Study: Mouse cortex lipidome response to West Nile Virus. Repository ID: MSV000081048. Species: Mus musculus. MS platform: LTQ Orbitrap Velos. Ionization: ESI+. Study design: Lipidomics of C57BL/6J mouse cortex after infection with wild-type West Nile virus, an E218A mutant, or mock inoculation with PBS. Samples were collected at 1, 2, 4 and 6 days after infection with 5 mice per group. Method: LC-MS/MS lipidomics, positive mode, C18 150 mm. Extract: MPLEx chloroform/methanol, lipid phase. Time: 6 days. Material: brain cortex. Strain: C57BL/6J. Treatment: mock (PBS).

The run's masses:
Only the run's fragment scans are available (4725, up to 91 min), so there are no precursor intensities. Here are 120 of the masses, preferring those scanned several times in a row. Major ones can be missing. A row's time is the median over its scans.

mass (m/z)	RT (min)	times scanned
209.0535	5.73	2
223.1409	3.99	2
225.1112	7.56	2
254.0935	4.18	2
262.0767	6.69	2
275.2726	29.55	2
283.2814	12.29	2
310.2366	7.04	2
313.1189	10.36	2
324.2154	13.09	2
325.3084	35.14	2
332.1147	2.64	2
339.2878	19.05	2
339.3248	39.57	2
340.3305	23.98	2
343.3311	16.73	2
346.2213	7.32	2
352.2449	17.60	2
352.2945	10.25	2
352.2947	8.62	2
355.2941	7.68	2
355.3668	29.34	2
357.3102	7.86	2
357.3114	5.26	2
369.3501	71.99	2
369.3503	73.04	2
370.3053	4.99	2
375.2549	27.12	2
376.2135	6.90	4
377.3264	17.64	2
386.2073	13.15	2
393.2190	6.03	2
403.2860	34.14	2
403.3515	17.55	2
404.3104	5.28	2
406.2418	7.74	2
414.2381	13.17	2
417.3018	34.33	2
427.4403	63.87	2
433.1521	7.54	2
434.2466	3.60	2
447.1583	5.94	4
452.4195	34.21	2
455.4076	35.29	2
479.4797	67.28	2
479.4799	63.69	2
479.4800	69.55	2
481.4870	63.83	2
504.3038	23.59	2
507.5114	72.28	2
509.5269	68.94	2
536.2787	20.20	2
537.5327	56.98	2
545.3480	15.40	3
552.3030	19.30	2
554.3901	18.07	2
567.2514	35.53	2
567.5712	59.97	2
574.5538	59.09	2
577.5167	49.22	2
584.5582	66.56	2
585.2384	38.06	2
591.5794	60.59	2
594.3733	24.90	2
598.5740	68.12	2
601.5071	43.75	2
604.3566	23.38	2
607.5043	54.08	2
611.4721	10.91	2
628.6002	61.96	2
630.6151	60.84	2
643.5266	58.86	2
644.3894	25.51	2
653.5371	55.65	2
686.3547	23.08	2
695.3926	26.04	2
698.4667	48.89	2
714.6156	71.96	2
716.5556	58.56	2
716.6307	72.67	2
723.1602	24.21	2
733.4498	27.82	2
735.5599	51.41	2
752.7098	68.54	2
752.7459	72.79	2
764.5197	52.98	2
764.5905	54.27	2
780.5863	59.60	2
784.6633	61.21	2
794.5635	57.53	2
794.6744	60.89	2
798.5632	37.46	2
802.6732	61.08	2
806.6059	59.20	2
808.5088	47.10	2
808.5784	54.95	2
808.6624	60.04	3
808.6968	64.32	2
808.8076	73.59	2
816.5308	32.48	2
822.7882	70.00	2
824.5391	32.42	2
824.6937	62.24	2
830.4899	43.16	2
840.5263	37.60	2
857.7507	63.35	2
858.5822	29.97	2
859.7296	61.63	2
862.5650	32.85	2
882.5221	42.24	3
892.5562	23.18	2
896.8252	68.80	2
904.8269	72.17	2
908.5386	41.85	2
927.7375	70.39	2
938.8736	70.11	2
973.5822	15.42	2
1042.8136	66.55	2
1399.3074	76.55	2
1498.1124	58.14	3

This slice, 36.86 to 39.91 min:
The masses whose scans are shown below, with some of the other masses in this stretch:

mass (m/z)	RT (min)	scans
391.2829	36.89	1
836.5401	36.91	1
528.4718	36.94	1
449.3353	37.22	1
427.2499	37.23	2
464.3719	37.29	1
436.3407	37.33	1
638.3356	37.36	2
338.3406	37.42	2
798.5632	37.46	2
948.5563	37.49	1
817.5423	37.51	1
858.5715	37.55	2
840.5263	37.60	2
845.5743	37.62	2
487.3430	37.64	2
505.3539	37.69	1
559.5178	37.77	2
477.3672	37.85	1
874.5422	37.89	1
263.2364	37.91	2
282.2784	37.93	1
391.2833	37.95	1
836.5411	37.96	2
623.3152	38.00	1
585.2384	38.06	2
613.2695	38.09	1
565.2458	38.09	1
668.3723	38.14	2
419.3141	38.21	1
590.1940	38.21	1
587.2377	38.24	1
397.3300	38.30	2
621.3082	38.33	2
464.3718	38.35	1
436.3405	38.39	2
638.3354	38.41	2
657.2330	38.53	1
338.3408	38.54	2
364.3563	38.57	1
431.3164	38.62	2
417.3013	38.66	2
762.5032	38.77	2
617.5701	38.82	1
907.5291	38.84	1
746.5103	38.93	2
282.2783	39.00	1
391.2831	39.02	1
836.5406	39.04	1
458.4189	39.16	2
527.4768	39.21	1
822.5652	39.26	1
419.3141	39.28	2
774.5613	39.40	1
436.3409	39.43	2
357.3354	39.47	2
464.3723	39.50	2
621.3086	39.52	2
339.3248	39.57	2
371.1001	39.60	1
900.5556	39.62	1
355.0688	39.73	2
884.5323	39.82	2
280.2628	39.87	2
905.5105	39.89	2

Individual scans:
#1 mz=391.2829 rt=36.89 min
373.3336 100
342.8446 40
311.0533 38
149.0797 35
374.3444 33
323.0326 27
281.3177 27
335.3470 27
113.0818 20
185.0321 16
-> Best ion formula, uncertain: C24H39O4+. A better scan would help confirm this. Much of the strong signal is not assigned to this ion.

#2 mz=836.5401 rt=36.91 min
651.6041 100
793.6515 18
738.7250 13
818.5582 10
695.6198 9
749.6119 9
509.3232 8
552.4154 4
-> Best ion formula, uncertain: C46H79NO10P+. A better scan would help confirm this. (p = 0.79)

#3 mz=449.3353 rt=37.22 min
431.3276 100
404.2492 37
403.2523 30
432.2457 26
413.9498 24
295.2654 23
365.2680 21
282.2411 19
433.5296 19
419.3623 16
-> Best ion formula, uncertain: C26H45N2O4+.

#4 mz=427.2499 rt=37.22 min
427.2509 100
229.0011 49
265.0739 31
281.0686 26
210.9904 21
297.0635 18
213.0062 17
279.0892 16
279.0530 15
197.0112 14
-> No confident match or formula.

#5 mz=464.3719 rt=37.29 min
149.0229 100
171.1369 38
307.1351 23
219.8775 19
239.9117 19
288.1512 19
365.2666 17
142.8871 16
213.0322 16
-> C28H50NO4+; most likely C28H46O4 as [M+NH4]+. No structure assigned. (p = 0.70) Class: Benzene and substituted derivatives.

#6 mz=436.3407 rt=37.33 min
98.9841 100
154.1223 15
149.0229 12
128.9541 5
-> Best ion formula, uncertain: C26H46NO4+. A better scan would help confirm this. Much of the strong signal is not assigned to this ion.

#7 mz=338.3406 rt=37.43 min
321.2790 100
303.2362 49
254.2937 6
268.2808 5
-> Composition C22H44NO+; not identified further. A better scan would help confirm this. Much of the strong signal is not assigned to this ion.

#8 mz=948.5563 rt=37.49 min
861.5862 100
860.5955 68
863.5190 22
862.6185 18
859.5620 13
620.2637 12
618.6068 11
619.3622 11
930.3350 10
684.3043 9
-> Best ion formula, uncertain: C51H83NO13P+. Another ion of the same compound would help confirm this.

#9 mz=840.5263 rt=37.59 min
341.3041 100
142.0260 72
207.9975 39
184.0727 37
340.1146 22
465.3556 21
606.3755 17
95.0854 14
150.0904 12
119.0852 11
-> By mass alone: 119.0852 C9H11+, 95.0854 C7H11+.

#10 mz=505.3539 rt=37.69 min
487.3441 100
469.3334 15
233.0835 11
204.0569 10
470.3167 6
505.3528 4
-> Mass differences fit H2O to 487.3441, 2 H2O to 469.3334. Ranked ion formulas (unconfirmed): C30H50ClN2O2+, score 0.15.

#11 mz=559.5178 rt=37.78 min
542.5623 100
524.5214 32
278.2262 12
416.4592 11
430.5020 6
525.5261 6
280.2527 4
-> Best ion formula, uncertain: C36H67N2O2+. A better scan would help confirm this. Much of the strong signal is not assigned to this ion.

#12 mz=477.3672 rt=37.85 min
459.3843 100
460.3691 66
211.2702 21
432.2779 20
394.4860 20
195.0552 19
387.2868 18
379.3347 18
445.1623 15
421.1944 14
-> Best ion formula, uncertain: C28H49N2O4+. A better scan would help confirm this.

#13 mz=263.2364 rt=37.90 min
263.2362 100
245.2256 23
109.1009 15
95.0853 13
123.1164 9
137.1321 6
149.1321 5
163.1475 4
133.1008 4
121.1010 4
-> Mass differences fit H2O to 245.2256. Composition C18H31O+; not identified further. (p = 1.00) Class: Fatty Acyls.

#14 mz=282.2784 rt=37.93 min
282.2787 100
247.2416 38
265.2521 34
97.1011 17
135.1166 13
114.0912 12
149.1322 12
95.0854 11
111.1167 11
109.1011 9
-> Mass differences fit NH3 to 265.2521, H2O + NH3 to 247.2416. Tentatively the lipid FA 18:1 amide (C18H35NO, [M+H]+). (p = 0.53)

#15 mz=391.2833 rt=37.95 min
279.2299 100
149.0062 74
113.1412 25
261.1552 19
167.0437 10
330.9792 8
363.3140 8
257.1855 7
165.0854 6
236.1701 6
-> Best ion formula, uncertain: C24H39O4+.

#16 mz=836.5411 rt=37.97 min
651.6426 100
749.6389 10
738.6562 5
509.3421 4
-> Composition C46H79NO10P+; not identified further. A better scan would help confirm this. Much of the strong signal is not assigned to this ion.

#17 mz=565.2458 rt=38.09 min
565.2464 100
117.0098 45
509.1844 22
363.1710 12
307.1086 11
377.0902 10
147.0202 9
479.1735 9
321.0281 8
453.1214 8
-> Mass differences fit C4H8 to 509.1844. Ranked ion formulas (unconfirmed): C29H43O7P2+, score 0.19.

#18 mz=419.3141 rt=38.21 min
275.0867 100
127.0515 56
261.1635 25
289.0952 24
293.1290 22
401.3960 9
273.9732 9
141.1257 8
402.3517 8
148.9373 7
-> Composition C26H43O4+; not identified further. A better scan would help confirm this. Much of the strong signal is not assigned to this ion.

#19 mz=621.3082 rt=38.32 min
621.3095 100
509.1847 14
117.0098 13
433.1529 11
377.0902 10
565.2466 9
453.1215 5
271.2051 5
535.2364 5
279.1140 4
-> Mass differences fit C4H8 to 565.2466. Tentatively CC(C)(C)c1ccc(OP2OCC3(CO2)COP(=O)(Oc2ccc(C(C)(C)C)cc2C(C)(C)C)OC3)c(C(C)(C)C)c1 (C33H50O7P2, [M+H]+). (p = 0.55).
Chance of each structure for C33H50O7P2 [M+H]+: CC(C)(C)c1ccc(OP2OCC3(CO2)COP(=O)(Oc2ccc(C(C)(C)C)cc2C(C)(C)C)OC3)c(C(C)(C)C)c1: 0.55; other: 0.45

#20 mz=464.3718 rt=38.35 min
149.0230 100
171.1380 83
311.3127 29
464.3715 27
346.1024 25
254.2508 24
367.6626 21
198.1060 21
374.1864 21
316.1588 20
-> Composition C28H50NO4+; not identified further.

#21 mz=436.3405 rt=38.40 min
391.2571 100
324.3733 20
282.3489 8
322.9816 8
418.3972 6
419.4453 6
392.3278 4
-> Best ion formula, uncertain: C26H46NO4+. A better scan would help confirm this. Much of the strong signal is not assigned to this ion.

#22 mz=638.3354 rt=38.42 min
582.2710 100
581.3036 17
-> Best ion formula, uncertain: C33H54NO7P2+. Another ion of the same compound would help confirm this. (p = 0.51)

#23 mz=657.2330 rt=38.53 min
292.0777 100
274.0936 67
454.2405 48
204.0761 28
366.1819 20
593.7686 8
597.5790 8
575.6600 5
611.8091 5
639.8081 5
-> C25H41N2O18+; most likely C25H42N2O19 as [M+H-H2O]+. No structure assigned. (p = 0.93). Class: Organooxygen compounds. A better scan would help confirm this.
Chance of each structure for C25H42N2O19 [M+H-H2O]+: Adgggg, CC(=O)NC1C(O)CC(OC2C(O)C(CO)OC(OC3C(O)C(CO)OC(O)C3NC(C)=O)C2O)(C(=O)O)OC1C(O)C(O)CO: 0.26; CC(=O)NC1C(O)CC(OC2C(O)C(CO)OC(OC3C(O)C(O)OC(CO)C3O)C2NC(C)=O)(C(=O)O)OC1C(O)C(O)CO: 0.06; CC(=O)NC1C(O)CC(OC2C(O)C(CO)OC(OC3C(CO)OC(O)C(O)C3O)C2NC(C)=O)(C(=O)O)OC1C(O)C(O)CO: 0.05; 3-Sialyl-N-acetyllactosamine, CC(=O)NC1OC(CO)C(OC2OC(CO)C(O)C(OC3(C(=O)O)CC(O)C(NC(C)=O)C(C(O)C(O)CO)O3)C2O)C(O)C1O: 0.04; beta-Galp-(1->3)-[beta-Neup5Ac-(2->6)]-GalpNAc, CC(=O)NC1C(O)CC(OCC2OC(O)C(NC(C)=O)C(OC3OC(CO)C(O)C(O)C3O)C2O)(C(=O)O)OC1C(O)C(O)CO: 0.04; other: 0.55

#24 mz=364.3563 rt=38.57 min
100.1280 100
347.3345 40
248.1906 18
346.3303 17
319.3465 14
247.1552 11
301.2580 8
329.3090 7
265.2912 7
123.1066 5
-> Best ion formula, uncertain: C24H46NO+. A better scan would help confirm this. Much of the strong signal is not assigned to this ion.

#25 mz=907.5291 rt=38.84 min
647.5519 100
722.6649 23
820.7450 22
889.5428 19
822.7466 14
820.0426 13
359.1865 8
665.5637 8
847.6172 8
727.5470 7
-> Best ion formula, uncertain: C49H80O13P+. A better scan would help confirm this. (p = 0.70)

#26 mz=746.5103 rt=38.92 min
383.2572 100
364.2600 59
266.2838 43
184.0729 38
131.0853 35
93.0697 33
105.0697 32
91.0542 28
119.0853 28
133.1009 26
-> Best ion formula, uncertain: C43H73NO7P+. (p = 0.68)

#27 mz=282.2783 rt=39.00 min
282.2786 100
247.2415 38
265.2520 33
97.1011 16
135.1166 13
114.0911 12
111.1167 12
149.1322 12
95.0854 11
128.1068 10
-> Mass differences fit NH3 to 265.2520, H2O + NH3 to 247.2415. Tentatively the lipid FA 18:1 amide (C18H35NO, [M+H]+). (p = 0.51)

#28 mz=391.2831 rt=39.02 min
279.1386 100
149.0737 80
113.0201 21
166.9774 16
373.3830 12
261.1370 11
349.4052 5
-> Best ion formula, uncertain: C24H39O4+. A better scan would help confirm this. Much of the strong signal is not assigned to this ion.

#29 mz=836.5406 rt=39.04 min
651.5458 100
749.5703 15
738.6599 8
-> Best ion formula, uncertain: C46H79NO10P+. A better scan would help confirm this. (p = 0.75)

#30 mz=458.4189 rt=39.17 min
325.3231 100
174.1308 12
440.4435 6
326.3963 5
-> Composition C27H56NO4+; not identified further. A better scan would help confirm this. Much of the strong signal is not assigned to this ion.

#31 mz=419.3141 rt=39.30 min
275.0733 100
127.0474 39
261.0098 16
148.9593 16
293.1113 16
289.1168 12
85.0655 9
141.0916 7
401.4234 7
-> Best ion formula, uncertain: C26H43O4+. A better scan would help confirm this. Much of the strong signal is not assigned to this ion.

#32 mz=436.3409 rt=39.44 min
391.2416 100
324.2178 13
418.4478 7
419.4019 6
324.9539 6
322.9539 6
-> Best ion formula, uncertain: C26H46NO4+. A better scan would help confirm this. Much of the strong signal is not assigned to this ion.

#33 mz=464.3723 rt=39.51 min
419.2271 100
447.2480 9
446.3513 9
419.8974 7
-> Best ion formula, uncertain: C28H50NO4+. A better scan would help confirm this. Much of the strong signal is not assigned to this ion.

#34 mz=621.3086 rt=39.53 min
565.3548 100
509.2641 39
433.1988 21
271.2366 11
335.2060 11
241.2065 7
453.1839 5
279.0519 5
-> Composition C33H51O7P2+; not identified further. A better scan would help confirm this.

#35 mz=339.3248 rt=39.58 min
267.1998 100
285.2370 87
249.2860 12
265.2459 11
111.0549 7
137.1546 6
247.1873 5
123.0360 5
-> Composition C22H43O2+; not identified further. A better scan would help confirm this. Much of the strong signal is not assigned to this ion.

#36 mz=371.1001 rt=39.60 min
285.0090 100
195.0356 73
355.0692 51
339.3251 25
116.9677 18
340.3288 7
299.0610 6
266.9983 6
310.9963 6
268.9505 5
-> Likely siloxane background ion. A better scan would help confirm this. (p = 0.93)

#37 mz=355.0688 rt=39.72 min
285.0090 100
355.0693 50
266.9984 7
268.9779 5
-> Likely siloxane background ion. (p = 0.95)

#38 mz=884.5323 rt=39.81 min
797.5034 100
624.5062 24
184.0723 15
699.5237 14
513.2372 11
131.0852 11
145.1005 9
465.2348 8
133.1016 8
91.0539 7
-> By mass alone: 145.1005 C11H13+, 133.1016 C10H13+, 131.0852 C10H11+, 91.0539 C7H7+.

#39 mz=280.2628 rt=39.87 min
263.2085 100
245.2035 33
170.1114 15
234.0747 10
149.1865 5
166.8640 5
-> Composition C18H34NO+; not identified further. A better scan would help confirm this. Much of the strong signal is not assigned to this ion.

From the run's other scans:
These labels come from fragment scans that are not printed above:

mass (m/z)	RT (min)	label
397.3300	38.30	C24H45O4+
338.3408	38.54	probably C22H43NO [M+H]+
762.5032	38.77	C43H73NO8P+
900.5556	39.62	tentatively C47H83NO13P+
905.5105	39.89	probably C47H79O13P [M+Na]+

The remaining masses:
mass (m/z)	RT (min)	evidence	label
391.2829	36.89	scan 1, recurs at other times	tentatively C24H39O4+ (the spectrum may be mixed) (perhaps background, or a peak's tail)
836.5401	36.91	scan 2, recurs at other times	tentatively C46H79NO10P+ (perhaps background, or a peak's tail)
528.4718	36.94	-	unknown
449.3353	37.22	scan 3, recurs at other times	tentatively C26H45N2O4+ (perhaps background, or a peak's tail)
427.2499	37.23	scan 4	unknown
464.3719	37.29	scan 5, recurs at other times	probably C28H46O4 [M+NH4]+ (perhaps background, or a peak's tail)
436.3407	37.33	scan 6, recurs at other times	tentatively C26H46NO4+ (the spectrum may be mixed) (perhaps background, or a peak's tail)
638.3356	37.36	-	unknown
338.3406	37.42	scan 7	probably C22H44NO+ (the spectrum may be mixed)
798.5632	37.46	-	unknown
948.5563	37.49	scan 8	tentatively C51H83NO13P+
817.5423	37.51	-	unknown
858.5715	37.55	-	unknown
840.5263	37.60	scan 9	unknown
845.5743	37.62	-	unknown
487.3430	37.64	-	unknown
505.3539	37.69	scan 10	unknown
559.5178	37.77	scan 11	tentatively C36H67N2O2+ (the spectrum may be mixed)
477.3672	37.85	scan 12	tentatively C28H49N2O4+
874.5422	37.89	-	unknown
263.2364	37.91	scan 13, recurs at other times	C18H31O+ (perhaps background, or a peak's tail)
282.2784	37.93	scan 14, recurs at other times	tentatively FA 18:1 amide, C18H35NO [M+H]+, usually a lab contaminant (perhaps background, or a peak's tail)
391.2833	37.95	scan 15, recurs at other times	tentatively C24H39O4+ (perhaps background, or a peak's tail)
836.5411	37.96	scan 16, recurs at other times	probably C46H79NO10P+ (the spectrum may be mixed) (perhaps background, or a peak's tail)
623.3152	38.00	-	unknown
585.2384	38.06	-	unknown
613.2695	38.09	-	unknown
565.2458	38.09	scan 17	unknown
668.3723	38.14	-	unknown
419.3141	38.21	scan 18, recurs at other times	probably C26H43O4+ (the spectrum may be mixed) (perhaps background, or a peak's tail)
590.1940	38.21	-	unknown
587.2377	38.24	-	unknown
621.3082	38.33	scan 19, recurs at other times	tentatively CC(C)(C)c1ccc(OP2OCC3(CO2)COP(=O)(Oc2ccc(C(C)(C)C)cc2C(C)(C)C)OC3)c(C(C)(C)C)c1, C33H50O7P2 [M+H]+, usually a lab contaminant (perhaps background, or a peak's tail)
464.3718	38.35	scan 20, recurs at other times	probably C28H50NO4+ (perhaps background, or a peak's tail)
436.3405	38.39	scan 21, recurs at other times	tentatively C26H46NO4+ (the spectrum may be mixed) (perhaps background, or a peak's tail)
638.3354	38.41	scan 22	tentatively C33H54NO7P2+
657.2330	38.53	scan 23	probably C25H42N2O19 [M+H-H2O]+
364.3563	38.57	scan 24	tentatively C24H46NO+ (the spectrum may be mixed)
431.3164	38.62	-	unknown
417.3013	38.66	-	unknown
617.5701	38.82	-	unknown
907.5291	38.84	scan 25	tentatively C49H80O13P+
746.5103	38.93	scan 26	tentatively C43H73NO7P+
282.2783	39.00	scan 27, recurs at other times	tentatively FA 18:1 amide, C18H35NO [M+H]+, usually a lab contaminant (perhaps background, or a peak's tail)
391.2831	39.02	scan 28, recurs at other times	tentatively C24H39O4+ (the spectrum may be mixed) (perhaps background, or a peak's tail)
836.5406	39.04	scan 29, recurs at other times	tentatively C46H79NO10P+ (perhaps background, or a peak's tail)
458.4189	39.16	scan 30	probably C27H56NO4+ (the spectrum may be mixed)
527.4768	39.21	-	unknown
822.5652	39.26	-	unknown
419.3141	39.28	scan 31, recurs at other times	tentatively C26H43O4+ (the spectrum may be mixed) (perhaps background, or a peak's tail)
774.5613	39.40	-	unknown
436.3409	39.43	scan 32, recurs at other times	tentatively C26H46NO4+ (the spectrum may be mixed) (perhaps background, or a peak's tail)
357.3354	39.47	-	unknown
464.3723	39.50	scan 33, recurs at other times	tentatively C28H50NO4+ (the spectrum may be mixed) (perhaps background, or a peak's tail)
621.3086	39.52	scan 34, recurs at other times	probably C33H51O7P2+ (perhaps background, or a peak's tail)
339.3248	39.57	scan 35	probably C22H43O2+ (the spectrum may be mixed)
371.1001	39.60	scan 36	probably a siloxane background ion
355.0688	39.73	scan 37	probably a siloxane background ion
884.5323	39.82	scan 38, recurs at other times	unknown (perhaps background, or a peak's tail)
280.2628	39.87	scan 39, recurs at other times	probably C18H34NO+ (the spectrum may be mixed) (perhaps background, or a peak's tail)